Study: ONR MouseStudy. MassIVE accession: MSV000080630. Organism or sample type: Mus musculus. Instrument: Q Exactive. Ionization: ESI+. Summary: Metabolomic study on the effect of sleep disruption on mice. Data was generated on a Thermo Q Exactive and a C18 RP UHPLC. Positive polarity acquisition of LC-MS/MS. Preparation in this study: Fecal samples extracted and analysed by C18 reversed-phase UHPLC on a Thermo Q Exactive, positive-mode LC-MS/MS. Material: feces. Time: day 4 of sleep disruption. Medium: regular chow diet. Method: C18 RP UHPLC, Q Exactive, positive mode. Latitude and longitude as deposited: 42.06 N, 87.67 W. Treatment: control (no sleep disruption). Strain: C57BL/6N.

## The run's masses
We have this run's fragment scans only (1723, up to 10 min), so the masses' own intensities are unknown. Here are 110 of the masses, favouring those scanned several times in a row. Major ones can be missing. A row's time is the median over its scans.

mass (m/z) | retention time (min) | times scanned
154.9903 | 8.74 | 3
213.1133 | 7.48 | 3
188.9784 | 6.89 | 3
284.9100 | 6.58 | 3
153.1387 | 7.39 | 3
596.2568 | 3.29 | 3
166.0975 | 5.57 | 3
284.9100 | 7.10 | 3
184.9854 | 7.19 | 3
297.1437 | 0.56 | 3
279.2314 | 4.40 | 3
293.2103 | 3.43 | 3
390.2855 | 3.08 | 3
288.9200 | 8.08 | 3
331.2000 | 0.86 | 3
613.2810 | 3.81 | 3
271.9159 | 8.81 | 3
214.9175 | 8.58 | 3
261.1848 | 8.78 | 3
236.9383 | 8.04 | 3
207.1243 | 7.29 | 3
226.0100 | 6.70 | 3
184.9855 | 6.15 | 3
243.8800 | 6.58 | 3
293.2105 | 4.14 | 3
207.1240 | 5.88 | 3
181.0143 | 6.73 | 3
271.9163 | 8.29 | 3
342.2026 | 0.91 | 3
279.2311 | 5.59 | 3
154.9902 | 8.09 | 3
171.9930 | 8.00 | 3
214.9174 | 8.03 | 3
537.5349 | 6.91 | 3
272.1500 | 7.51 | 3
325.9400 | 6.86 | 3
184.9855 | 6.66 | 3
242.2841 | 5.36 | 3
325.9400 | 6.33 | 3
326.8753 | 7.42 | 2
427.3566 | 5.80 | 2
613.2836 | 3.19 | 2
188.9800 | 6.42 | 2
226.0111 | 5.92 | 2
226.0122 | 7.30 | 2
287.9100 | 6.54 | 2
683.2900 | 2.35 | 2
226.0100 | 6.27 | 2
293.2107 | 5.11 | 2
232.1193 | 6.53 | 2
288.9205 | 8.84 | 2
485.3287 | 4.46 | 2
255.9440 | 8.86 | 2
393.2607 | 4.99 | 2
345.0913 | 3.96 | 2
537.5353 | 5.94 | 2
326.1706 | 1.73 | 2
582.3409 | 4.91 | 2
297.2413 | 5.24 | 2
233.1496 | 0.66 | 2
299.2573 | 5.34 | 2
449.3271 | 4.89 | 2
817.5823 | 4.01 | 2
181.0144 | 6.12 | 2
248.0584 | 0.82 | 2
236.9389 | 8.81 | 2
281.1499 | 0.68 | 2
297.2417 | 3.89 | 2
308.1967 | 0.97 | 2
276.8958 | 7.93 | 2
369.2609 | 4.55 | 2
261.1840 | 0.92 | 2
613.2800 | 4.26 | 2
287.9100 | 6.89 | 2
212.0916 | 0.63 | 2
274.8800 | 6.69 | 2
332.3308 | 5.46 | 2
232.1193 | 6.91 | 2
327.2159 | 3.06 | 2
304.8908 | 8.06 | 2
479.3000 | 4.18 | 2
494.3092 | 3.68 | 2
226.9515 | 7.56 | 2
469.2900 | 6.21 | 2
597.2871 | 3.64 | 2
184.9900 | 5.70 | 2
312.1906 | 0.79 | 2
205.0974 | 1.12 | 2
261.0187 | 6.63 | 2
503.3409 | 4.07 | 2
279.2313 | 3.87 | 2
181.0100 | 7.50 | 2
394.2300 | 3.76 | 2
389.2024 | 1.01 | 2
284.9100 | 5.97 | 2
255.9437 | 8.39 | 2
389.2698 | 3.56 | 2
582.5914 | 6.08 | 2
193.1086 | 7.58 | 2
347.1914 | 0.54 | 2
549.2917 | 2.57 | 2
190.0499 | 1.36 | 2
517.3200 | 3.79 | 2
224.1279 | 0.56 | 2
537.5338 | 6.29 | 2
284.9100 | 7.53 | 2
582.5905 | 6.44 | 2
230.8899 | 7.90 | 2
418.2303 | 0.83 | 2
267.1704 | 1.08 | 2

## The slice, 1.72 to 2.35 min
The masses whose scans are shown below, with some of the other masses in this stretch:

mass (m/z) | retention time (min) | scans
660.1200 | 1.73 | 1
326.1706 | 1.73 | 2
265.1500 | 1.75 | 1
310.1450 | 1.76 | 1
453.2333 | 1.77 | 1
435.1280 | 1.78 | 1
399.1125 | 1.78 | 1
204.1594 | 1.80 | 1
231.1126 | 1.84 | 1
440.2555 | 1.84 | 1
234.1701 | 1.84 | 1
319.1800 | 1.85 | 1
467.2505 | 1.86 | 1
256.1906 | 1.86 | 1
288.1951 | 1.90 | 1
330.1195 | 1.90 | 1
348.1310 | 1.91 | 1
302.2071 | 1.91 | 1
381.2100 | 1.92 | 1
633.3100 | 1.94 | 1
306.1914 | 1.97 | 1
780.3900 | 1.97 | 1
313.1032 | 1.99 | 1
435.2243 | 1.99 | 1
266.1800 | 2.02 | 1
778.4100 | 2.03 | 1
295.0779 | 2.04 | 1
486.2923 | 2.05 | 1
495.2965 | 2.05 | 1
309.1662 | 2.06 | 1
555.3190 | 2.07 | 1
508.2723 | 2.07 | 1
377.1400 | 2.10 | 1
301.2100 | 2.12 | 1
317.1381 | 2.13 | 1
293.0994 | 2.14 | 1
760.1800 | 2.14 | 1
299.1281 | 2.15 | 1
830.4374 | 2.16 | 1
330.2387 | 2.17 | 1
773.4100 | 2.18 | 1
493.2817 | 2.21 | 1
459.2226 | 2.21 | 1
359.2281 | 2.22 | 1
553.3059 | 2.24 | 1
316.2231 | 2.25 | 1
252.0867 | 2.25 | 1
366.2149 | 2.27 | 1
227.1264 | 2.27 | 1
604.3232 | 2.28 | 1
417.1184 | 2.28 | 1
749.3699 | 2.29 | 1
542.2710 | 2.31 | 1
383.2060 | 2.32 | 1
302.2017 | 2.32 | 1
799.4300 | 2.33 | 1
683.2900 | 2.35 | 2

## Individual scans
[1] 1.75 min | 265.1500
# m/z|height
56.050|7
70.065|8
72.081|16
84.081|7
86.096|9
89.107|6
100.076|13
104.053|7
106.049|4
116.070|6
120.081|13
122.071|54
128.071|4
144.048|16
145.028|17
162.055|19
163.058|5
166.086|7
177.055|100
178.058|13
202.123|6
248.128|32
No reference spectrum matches. No confident formula. Low-mass fragments fit 120.081 C8H10N+, 116.070 C5H10NO2+, 89.107 C4H13N2+, 86.096 C5H12N+, 84.081 C5H10N+, 72.081 C4H10N+, 70.065 C4H8N+, 56.050 C3H6N+.

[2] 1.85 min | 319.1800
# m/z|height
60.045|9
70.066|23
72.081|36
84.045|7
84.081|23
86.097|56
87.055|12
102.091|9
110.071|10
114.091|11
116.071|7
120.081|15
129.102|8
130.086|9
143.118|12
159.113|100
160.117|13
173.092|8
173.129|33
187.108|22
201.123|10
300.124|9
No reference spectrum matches. Tentative formulas, best first: C13H27N4O3S+, score 0.16. Low-mass fragments fit 120.081 C8H10N+, 116.071 C5H10NO2+, 87.055 C3H7N2O+, 86.097 C5H12N+, 84.081 C5H10N+, 84.045 C4H6NO+, 72.081 C4H10N+, 70.066 C4H8N+, 60.045 C2H6NO+. Often a marker: 120.081 (phenylalanine immonium), 86.097 (leucine or isoleucine immonium), 84.081 (lysine or pipecolate immonium); isomers are possible.

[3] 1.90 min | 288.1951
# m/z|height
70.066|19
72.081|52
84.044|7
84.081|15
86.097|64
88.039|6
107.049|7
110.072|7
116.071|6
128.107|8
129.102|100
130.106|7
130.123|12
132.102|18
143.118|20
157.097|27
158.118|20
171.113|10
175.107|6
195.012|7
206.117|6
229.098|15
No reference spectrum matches. No confident formula. Low-mass fragments fit 116.071 C5H10NO2+, 88.039 C3H6NO2+, 86.097 C5H12N+, 84.081 C5H10N+, 84.044 C4H6NO+, 72.081 C4H10N+, 70.066 C4H8N+. Often a marker: 86.097 (leucine or isoleucine immonium), 70.066 (proline immonium); isomers are possible.

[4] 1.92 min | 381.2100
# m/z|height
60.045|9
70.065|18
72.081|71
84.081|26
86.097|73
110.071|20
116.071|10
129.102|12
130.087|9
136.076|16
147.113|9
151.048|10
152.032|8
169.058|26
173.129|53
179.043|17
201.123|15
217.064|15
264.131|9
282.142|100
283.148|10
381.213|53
Likely formula C16H30N4O5 ([M+Na]+, ion C16H30N4NaO5+). Estimated probability 0.76.
Assigned peaks: m/z 381.213 C16H30N4NaO5+ (precursor); m/z 282.142 C11H21N3NaO4+ loss of C5H9NO; m/z 264.131 C11H19N3NaO3+ loss of C5H11NO2; m/z 201.123 C9H17N2O3+ loss of C7H13N2NaO2; m/z 179.043 C6H8N2NaO3+; m/z 173.129 C8H17N2O2+; m/z 169.058 C5H10N2NaO3+; m/z 152.032 C5H7NNaO3+; m/z 151.048 C5H8N2NaO2+; m/z 147.113 C6H15N2O2+; m/z 136.076 C8H10NO+; m/z 130.087 C6H12NO2+; m/z 129.102 C6H13N2O+; m/z 116.071 C5H10NO2+; m/z 110.071 C5H8N3+; m/z 86.097 C5H12N+; m/z 84.081 C5H10N+; m/z 72.081 C4H10N+; m/z 70.065 C4H8N+; m/z 60.045 C2H6NO+
Candidates for C16H30N4O5 [M+Na]+, with the chance of each: Ile-Gln-Val, CCC(C)C(N)C(=O)NC(CCC(N)=O)C(=O)NC(C(=O)O)C(C)C: 0.14; Leu-Gln-Val, CC(C)CC(N)C(=O)NC(CCC(N)=O)C(=O)NC(C(=O)O)C(C)C: 0.03; something else: 0.83

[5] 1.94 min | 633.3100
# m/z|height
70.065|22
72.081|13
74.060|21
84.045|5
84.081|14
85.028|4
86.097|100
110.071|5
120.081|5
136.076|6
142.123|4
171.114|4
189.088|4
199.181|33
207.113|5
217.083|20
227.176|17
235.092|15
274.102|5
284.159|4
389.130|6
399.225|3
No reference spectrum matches. No confident formula. Low-mass fragments fit 86.097 C5H12N+, 84.081 C5H10N+, 84.045 C4H6NO+, 74.060 C3H8NO+, 72.081 C4H10N+, 70.065 C4H8N+. Often a marker: 86.097 (leucine or isoleucine immonium), 70.065 (proline immonium); isomers are possible.

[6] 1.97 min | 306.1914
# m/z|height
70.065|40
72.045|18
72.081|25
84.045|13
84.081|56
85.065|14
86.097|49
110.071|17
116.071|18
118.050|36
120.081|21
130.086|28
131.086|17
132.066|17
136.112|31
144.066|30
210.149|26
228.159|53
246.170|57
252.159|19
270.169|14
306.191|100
Likely formula C14H27NO6 ([M+H]+, ion C14H28NO6+). Estimated probability 0.88.
Assigned peaks: m/z 306.191 C14H28NO6+ (precursor); m/z 270.169 C14H24NO4+ loss of 2 H2O; m/z 252.159 C14H22NO3+ loss of 3 H2O; m/z 246.170 C12H24NO4+ loss of C2H4O2; m/z 228.159 C12H22NO3+ loss of C2H6O3; m/z 210.149 C12H20NO2+; m/z 144.066 C6H10NO3+ loss of C8H18O3; m/z 136.112 C9H14N+; m/z 132.066 C5H10NO3+ loss of C9H18O3; m/z 131.086 C10H11+; m/z 130.086 C6H12NO2+ loss of C8H16O4; m/z 120.081 C8H10N+; m/z 118.050 C4H8NO3+ loss of C10H20O3; m/z 116.071 C5H10NO2+ loss of C9H18O4; m/z 86.097 C5H12N+; m/z 85.065 C5H9O+; m/z 84.081 C5H10N+; m/z 84.045 C4H6NO+; m/z 72.081 C4H10N+; m/z 72.045 C3H6NO+; m/z 70.065 C4H8N+

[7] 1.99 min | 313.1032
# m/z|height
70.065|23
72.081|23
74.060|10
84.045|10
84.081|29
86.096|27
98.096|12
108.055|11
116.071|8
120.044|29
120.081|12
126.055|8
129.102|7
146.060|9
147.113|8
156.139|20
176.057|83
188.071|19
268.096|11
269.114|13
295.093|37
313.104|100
Likely Pteroic acid, Nc1nc(O)c2nc(CNc3ccc(C(=O)O)cc3)cnc2n1 (C14H12N6O3, [M+H]+). Estimated probability 0.88. Class: Pteridines and derivatives.
Assigned peaks: m/z 313.104 C14H13N6O3+ (precursor); m/z 295.093 C14H11N6O2+ loss of H2O; m/z 269.114 C13H13N6O+ loss of CO2; m/z 188.071 C11H10NO2+ loss of C3H3N5O; m/z 176.057 C7H6N5O+ from *Cc1cnc2nc(N)nc(O)c2n1; m/z 146.060 C9H8NO+ loss of C5H5N5O2; m/z 126.055 C6H8NO2+ loss of C8H5N5O; m/z 120.081 C8H10N+ loss of C6H3N5O3; m/z 120.044 C7H6NO+ loss of C7H7N5O2; m/z 108.055 C5H6N3+; m/z 84.045 C4H6NO+; m/z 70.065 C4H8N+
Candidates for C14H12N6O3 [M+H]+, with the chance of each: Pteroic acid, Nc1nc(O)c2nc(CNc3ccc(C(=O)O)cc3)cnc2n1: 0.88; something else: 0.12

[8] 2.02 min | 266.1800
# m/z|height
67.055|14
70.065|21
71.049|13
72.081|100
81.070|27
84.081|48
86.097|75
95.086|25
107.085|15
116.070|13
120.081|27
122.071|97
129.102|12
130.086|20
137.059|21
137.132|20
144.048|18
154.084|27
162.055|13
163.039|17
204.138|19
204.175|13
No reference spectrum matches. No confident formula. Low-mass fragments fit 86.097 C5H12N+, 72.081 C4H10N+. Often a marker: 86.097 (leucine or isoleucine immonium); isomers are possible.

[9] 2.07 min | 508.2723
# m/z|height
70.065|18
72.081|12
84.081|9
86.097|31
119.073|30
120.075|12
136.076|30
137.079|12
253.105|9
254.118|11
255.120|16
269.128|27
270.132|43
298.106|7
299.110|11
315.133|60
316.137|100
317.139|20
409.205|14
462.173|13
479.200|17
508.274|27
Best ion formula, uncertain: C22H39N5NaO7+. This scan alone may not settle the call. Estimated probability 0.71.
Assigned peaks: m/z 508.274 C22H39N5NaO7+ (precursor); m/z 299.110 C12H20NaO7+; m/z 254.118 C16H16NO2+; m/z 136.076 C8H10NO+; m/z 119.073 C8H9N+•; m/z 86.097 C5H12N+; m/z 84.081 C5H10N+; m/z 72.081 C4H10N+; m/z 70.065 C4H8N+

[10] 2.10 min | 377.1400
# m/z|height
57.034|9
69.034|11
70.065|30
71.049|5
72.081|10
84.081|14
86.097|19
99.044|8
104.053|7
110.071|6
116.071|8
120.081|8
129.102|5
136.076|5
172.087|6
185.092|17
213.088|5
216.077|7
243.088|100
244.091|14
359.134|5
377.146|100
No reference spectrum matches. No confident formula. Low-mass fragments fit 120.081 C8H10N+, 116.071 C5H10NO2+, 86.097 C5H12N+, 84.081 C5H10N+, 72.081 C4H10N+, 70.065 C4H8N+, 57.034 C3H5O+. Often a marker: 86.097 (leucine or isoleucine immonium), 70.065 (proline immonium); isomers are possible.

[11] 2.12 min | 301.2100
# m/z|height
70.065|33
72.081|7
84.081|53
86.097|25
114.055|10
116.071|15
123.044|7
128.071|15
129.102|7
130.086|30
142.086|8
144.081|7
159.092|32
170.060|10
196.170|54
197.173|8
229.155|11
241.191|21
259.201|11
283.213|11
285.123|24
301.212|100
Likely formula C15H28N2O4 ([M+H]+, ion C15H29N2O4+). Estimated probability 0.85.
Assigned peaks: m/z 301.212 C15H29N2O4+ (precursor); m/z 259.201 C13H27N2O3+ loss of C2H2O; m/z 241.191 C13H25N2O2+ loss of C2H4O2; m/z 229.155 C11H21N2O3+ loss of C4H8O; m/z 196.170 C12H22NO+ loss of C3H7NO3; m/z 159.092 C10H11N2+; m/z 144.081 C10H10N+; m/z 142.086 C7H12NO2+ loss of C8H17NO2; m/z 130.086 C6H12NO2+ loss of C9H17NO2; m/z 129.102 C6H13N2O+ loss of C9H16O3; m/z 128.071 C6H10NO2+ loss of C9H19NO2; m/z 123.044 C7H7O2+; m/z 116.071 C5H10NO2+ loss of C10H19NO2; m/z 114.055 C5H8NO2+ loss of C10H21NO2; m/z 86.097 C5H12N+; m/z 84.081 C5H10N+; m/z 72.081 C4H10N+; m/z 70.065 C4H8N+
Candidates for C15H28N2O4 [M+H]+, with the chance of each: CCCCCCC(=O)NCCCCC(NC(C)=O)C(=O)O (in silico): 0.15; CCCCCCC(=O)NC(CCCCNC(C)=O)C(=O)O (in silico): 0.03; something else: 0.82

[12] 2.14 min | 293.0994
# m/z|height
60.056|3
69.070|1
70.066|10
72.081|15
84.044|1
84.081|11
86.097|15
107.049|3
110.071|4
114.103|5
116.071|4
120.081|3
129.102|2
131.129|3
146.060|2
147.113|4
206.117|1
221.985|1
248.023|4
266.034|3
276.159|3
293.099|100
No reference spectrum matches. Tentative formulas, best first: C11H13N6O4+, score 0.16. Low-mass fragments fit 131.129 C5H15N4+, 120.081 C8H10N+, 116.071 C5H10NO2+, 86.097 C5H12N+, 84.081 C5H10N+, 84.044 C4H6NO+, 72.081 C4H10N+, 70.066 C4H8N+, 69.070 C5H9+. Often a marker: 120.081 (phenylalanine immonium), 86.097 (leucine or isoleucine immonium), 84.081 (lysine or pipecolate immonium); isomers are possible.

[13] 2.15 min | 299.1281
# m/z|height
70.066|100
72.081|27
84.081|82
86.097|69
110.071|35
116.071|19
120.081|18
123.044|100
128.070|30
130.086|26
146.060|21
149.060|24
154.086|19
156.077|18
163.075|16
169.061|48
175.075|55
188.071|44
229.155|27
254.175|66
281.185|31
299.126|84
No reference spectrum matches. No confident formula. Low-mass fragments fit 120.081 C8H10N+, 116.071 C5H10NO2+, 86.097 C5H12N+, 84.081 C5H10N+, 72.081 C4H10N+, 70.066 C4H8N+. Often a marker: 120.081 (phenylalanine immonium), 86.097 (leucine or isoleucine immonium), 84.081 (lysine or pipecolate immonium); isomers are possible.

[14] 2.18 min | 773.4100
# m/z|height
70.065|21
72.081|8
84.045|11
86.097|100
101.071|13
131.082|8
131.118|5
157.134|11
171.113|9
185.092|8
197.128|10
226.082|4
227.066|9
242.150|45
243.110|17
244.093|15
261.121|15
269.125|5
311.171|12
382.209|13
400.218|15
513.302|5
Best ion formula, uncertain: C32H57N10O12+. Estimated probability 0.52.
Assigned peaks: m/z 242.150 C11H20N3O3+; m/z 197.128 C10H17N2O2+; m/z 185.092 C8H13N2O3+; m/z 171.113 C8H15N2O2+; m/z 157.134 C8H17N2O+; m/z 131.118 C6H15N2O+; m/z 131.082 C5H11N2O2+; m/z 101.071 C4H9N2O+; m/z 86.097 C5H12N+; m/z 84.045 C4H6NO+; m/z 72.081 C4H10N+; m/z 70.065 C4H8N+

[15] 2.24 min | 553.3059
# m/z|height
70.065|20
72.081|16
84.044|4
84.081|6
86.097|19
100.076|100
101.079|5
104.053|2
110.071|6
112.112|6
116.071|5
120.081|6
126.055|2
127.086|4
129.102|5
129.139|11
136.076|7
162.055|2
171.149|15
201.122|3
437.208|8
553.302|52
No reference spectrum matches. Tentative formulas, best first: C35H41N2O4+, score 0.22; C27H45N4O6S+, score 0.15. Low-mass fragments fit 129.139 C7H17N2+, 120.081 C8H10N+, 116.071 C5H10NO2+, 112.112 C7H14N+, 86.097 C5H12N+, 84.081 C5H10N+, 72.081 C4H10N+, 70.065 C4H8N+. Often a marker: 86.097 (leucine or isoleucine immonium), 70.065 (proline immonium); isomers are possible.

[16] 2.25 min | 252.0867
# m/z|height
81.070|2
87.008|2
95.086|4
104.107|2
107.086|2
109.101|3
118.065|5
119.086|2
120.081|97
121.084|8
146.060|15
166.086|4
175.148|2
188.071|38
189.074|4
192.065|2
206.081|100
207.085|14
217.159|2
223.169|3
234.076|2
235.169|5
Likely n-carboxyacetyl-d-phenylalanine, O=C(O)CC(=O)NC(Cc1ccccc1)C(=O)O (C12H13NO5, [M+H]+). Estimated probability 0.74. Class: Carboxylic acids and derivatives.
Assigned peaks: m/z 206.081 C11H12NO3+ loss of CH2O2; m/z 188.071 C11H10NO2+ loss of CH2O2 + H2O; m/z 146.060 C9H8NO+ loss of C3H6O4; m/z 120.081 C8H10N+ phenylalanine immonium; m/z 118.065 C8H8N+ loss of C4H6O5; m/z 95.086 C7H11+ loss of C5H3NO5
Candidates for C12H13NO5 [M+H]+, with the chance of each: n-carboxyacetyl-d-phenylalanine, O=C(O)CC(=O)NC(Cc1ccccc1)C(=O)O: 0.74; something else: 0.26

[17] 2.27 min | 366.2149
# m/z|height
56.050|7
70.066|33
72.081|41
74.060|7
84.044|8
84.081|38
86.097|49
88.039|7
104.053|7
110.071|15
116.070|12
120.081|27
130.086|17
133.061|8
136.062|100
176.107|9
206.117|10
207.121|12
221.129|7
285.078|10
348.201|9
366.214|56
Likely formula C17H27N5O4 ([M+H]+, ion C17H28N5O4+). Estimated probability 0.72.
Assigned peaks: m/z 366.214 C17H28N5O4+ (precursor); m/z 348.201 C17H26N5O3+ loss of H2O; m/z 221.129 C12H17N2O2+ loss of C5H11N3O2; m/z 206.117 C12H16NO2+ loss of C5H12N4O2; m/z 176.107 C11H14NO+ loss of C6H14N4O3; m/z 136.062 C5H6N5+; m/z 133.061 C4H9N2O3+; m/z 130.086 C6H12NO2+; m/z 120.081 C8H10N+; m/z 116.070 C5H10NO2+; m/z 110.071 C5H8N3+; m/z 88.039 C3H6NO2+; m/z 86.097 C5H12N+; m/z 84.081 C5H10N+; m/z 84.044 C4H6NO+; m/z 74.060 C3H8NO+; m/z 72.081 C4H10N+; m/z 70.066 C4H8N+; m/z 56.050 C3H6N+

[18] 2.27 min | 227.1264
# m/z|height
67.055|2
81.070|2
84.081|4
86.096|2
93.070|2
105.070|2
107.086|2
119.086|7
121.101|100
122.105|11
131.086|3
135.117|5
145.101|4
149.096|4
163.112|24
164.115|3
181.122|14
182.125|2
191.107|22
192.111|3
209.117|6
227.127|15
Likely formula C12H18O4 ([M+H]+, ion C12H19O4+). Estimated probability 0.70.
Assigned peaks: m/z 227.127 C12H19O4+ (precursor); m/z 209.117 C12H17O3+ loss of H2O; m/z 191.107 C12H15O2+ loss of 2 H2O; m/z 181.122 C11H17O2+ loss of CH2O2; m/z 163.112 C11H15O+ loss of CH2O2 + H2O; m/z 149.096 C10H13O+ loss of C2H6O3; m/z 145.101 C11H13+; m/z 135.117 C10H15+ loss of C2H4O4; m/z 121.101 C9H13+ loss of C3H6O4; m/z 119.086 C9H11+ loss of C3H8O4
Candidates for C12H18O4 [M+H]+, with the chance of each: 12-hydroxyjasmonic acid, O=C(O)CC1CCC(=O)C1CC=CCCO: 0.14; 5-[4-(5-oxooxolan-2-yl)butyl]oxolan-2-one, O=C1CCC(CCCCC2CCC(=O)O2)O1: 0.14; something else: 0.72

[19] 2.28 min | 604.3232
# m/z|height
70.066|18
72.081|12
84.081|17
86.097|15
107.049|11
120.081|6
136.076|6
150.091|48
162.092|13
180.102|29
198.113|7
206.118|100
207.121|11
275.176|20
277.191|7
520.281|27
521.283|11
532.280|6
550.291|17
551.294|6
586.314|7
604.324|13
Best ion formula, uncertain: C31H46N3O9+. Estimated probability 0.59.
Assigned peaks: m/z 604.324 C31H46N3O9+ (precursor); m/z 586.314 C31H44N3O8+ loss of H2O; m/z 550.291 C31H40N3O6+ loss of 3 H2O; m/z 532.280 C31H38N3O5+; m/z 520.281 C30H38N3O5+; m/z 277.191 C16H25N2O2+; m/z 275.176 C16H23N2O2+; m/z 206.118 C12H16NO2+; m/z 198.113 C10H16NO3+; m/z 180.102 C10H14NO2+; m/z 162.092 C10H12NO+; m/z 150.091 C9H12NO+; m/z 136.076 C8H10NO+; m/z 120.081 C8H10N+; m/z 107.049 C7H7O+; m/z 86.097 C5H12N+; m/z 84.081 C5H10N+; m/z 72.081 C4H10N+; m/z 70.066 C4H8N+
Candidates for C31H45N3O9 [M+H]+, with the chance of each: O=C(CCc1ccc(O)cc1)NCCCN(CCCCNCC(=O)C(O)C(O)C(O)CO)C(=O)CCc1ccc(O)cc1 (in silico): 0.14; something else: 0.86

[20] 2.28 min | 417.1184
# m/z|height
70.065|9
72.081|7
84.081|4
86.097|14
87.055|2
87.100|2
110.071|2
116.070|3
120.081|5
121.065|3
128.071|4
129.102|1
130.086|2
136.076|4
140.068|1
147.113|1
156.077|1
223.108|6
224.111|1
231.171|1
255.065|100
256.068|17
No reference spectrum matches. No confident formula. Neutral losses: C6H10O5 to 255.065. Low-mass fragments fit 120.081 C8H10N+, 86.097 C5H12N+, 72.081 C4H10N+, 70.065 C4H8N+.

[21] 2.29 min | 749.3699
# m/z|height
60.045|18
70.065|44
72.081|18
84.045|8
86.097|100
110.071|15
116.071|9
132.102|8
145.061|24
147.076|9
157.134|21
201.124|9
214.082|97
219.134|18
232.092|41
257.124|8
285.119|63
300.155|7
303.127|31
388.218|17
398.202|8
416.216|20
Best ion formula, uncertain: C30H53N8O14+. Estimated probability 0.61.
Assigned peaks: m/z 232.092 C8H14N3O5+; m/z 214.082 C8H12N3O4+; m/z 201.124 C9H17N2O3+; m/z 157.134 C8H17N2O+; m/z 147.076 C5H11N2O3+; m/z 145.061 C5H9N2O3+; m/z 132.102 C6H14NO2+; m/z 116.071 C5H10NO2+; m/z 110.071 C5H8N3+; m/z 86.097 C5H12N+; m/z 84.045 C4H6NO+; m/z 72.081 C4H10N+; m/z 70.065 C4H8N+; m/z 60.045 C2H6NO+

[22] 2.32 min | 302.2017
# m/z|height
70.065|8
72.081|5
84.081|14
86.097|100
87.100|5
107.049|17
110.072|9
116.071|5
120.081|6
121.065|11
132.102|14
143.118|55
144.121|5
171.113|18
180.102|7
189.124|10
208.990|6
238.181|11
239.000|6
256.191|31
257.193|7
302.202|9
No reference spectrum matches. No confident formula. Low-mass fragments fit 86.097 C5H12N+, 84.081 C5H10N+, 72.081 C4H10N+, 70.065 C4H8N+. Often a marker: 86.097 (leucine or isoleucine immonium); isomers are possible.

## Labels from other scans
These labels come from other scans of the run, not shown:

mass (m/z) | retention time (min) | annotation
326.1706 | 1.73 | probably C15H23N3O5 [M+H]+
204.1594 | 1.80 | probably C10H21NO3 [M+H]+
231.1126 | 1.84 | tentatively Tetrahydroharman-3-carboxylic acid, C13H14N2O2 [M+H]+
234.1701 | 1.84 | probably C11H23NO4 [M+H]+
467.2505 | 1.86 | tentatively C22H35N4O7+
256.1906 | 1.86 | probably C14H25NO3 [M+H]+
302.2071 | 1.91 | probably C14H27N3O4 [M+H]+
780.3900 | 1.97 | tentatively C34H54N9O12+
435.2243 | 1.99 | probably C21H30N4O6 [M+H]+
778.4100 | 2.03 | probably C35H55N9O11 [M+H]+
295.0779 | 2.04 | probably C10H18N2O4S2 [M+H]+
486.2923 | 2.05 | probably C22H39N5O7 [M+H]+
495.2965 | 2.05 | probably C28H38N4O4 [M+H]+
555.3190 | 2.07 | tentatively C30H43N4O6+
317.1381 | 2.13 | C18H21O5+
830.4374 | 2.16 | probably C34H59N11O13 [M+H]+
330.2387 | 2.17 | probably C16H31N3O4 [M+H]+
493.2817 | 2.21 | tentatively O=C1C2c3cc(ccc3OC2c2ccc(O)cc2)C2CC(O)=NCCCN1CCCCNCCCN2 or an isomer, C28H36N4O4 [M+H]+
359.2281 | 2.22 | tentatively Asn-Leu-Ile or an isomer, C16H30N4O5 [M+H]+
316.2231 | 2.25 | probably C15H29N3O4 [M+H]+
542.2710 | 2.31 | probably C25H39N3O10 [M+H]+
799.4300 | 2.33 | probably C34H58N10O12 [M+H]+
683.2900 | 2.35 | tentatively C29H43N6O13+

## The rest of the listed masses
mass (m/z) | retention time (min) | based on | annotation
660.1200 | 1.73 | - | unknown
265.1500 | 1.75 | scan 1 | unknown
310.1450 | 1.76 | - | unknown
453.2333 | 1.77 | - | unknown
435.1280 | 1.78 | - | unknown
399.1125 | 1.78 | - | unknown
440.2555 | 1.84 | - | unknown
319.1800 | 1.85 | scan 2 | unknown
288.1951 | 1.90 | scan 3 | unknown
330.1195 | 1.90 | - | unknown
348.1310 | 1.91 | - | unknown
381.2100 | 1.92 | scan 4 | probably C16H30N4O5 [M+Na]+
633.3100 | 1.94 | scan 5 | unknown
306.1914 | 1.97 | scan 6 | probably C14H27NO6 [M+H]+
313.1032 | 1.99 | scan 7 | likely Pteroic acid, C14H12N6O3 [M+H]+
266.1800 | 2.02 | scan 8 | unknown
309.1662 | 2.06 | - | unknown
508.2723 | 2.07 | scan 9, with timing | probably [M+Na]+ of the molecule that gives 486.2923 (C22H39N5O7)
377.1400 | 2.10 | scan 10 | unknown
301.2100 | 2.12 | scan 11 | probably C15H28N2O4 [M+H]+
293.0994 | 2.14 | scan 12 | unknown
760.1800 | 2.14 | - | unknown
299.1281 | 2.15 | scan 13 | unknown
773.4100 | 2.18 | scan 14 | tentatively C32H57N10O12+
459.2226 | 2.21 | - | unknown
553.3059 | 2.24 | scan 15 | unknown
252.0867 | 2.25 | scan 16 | likely n-carboxyacetyl-d-phenylalanine, C12H13NO5 [M+H]+
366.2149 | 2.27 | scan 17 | probably C17H27N5O4 [M+H]+
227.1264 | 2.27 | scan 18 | probably C12H18O4 [M+H]+
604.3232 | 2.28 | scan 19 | tentatively C31H46N3O9+
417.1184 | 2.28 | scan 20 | unknown
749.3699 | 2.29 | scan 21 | tentatively C30H53N8O14+
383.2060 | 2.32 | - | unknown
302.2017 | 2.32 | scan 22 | unknown

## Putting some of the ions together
- At 2.05 min, 2 masses probably come from one molecule, C22H39N5O7: 486.2923 [M+H]+ and 508.2723 [M+Na]+.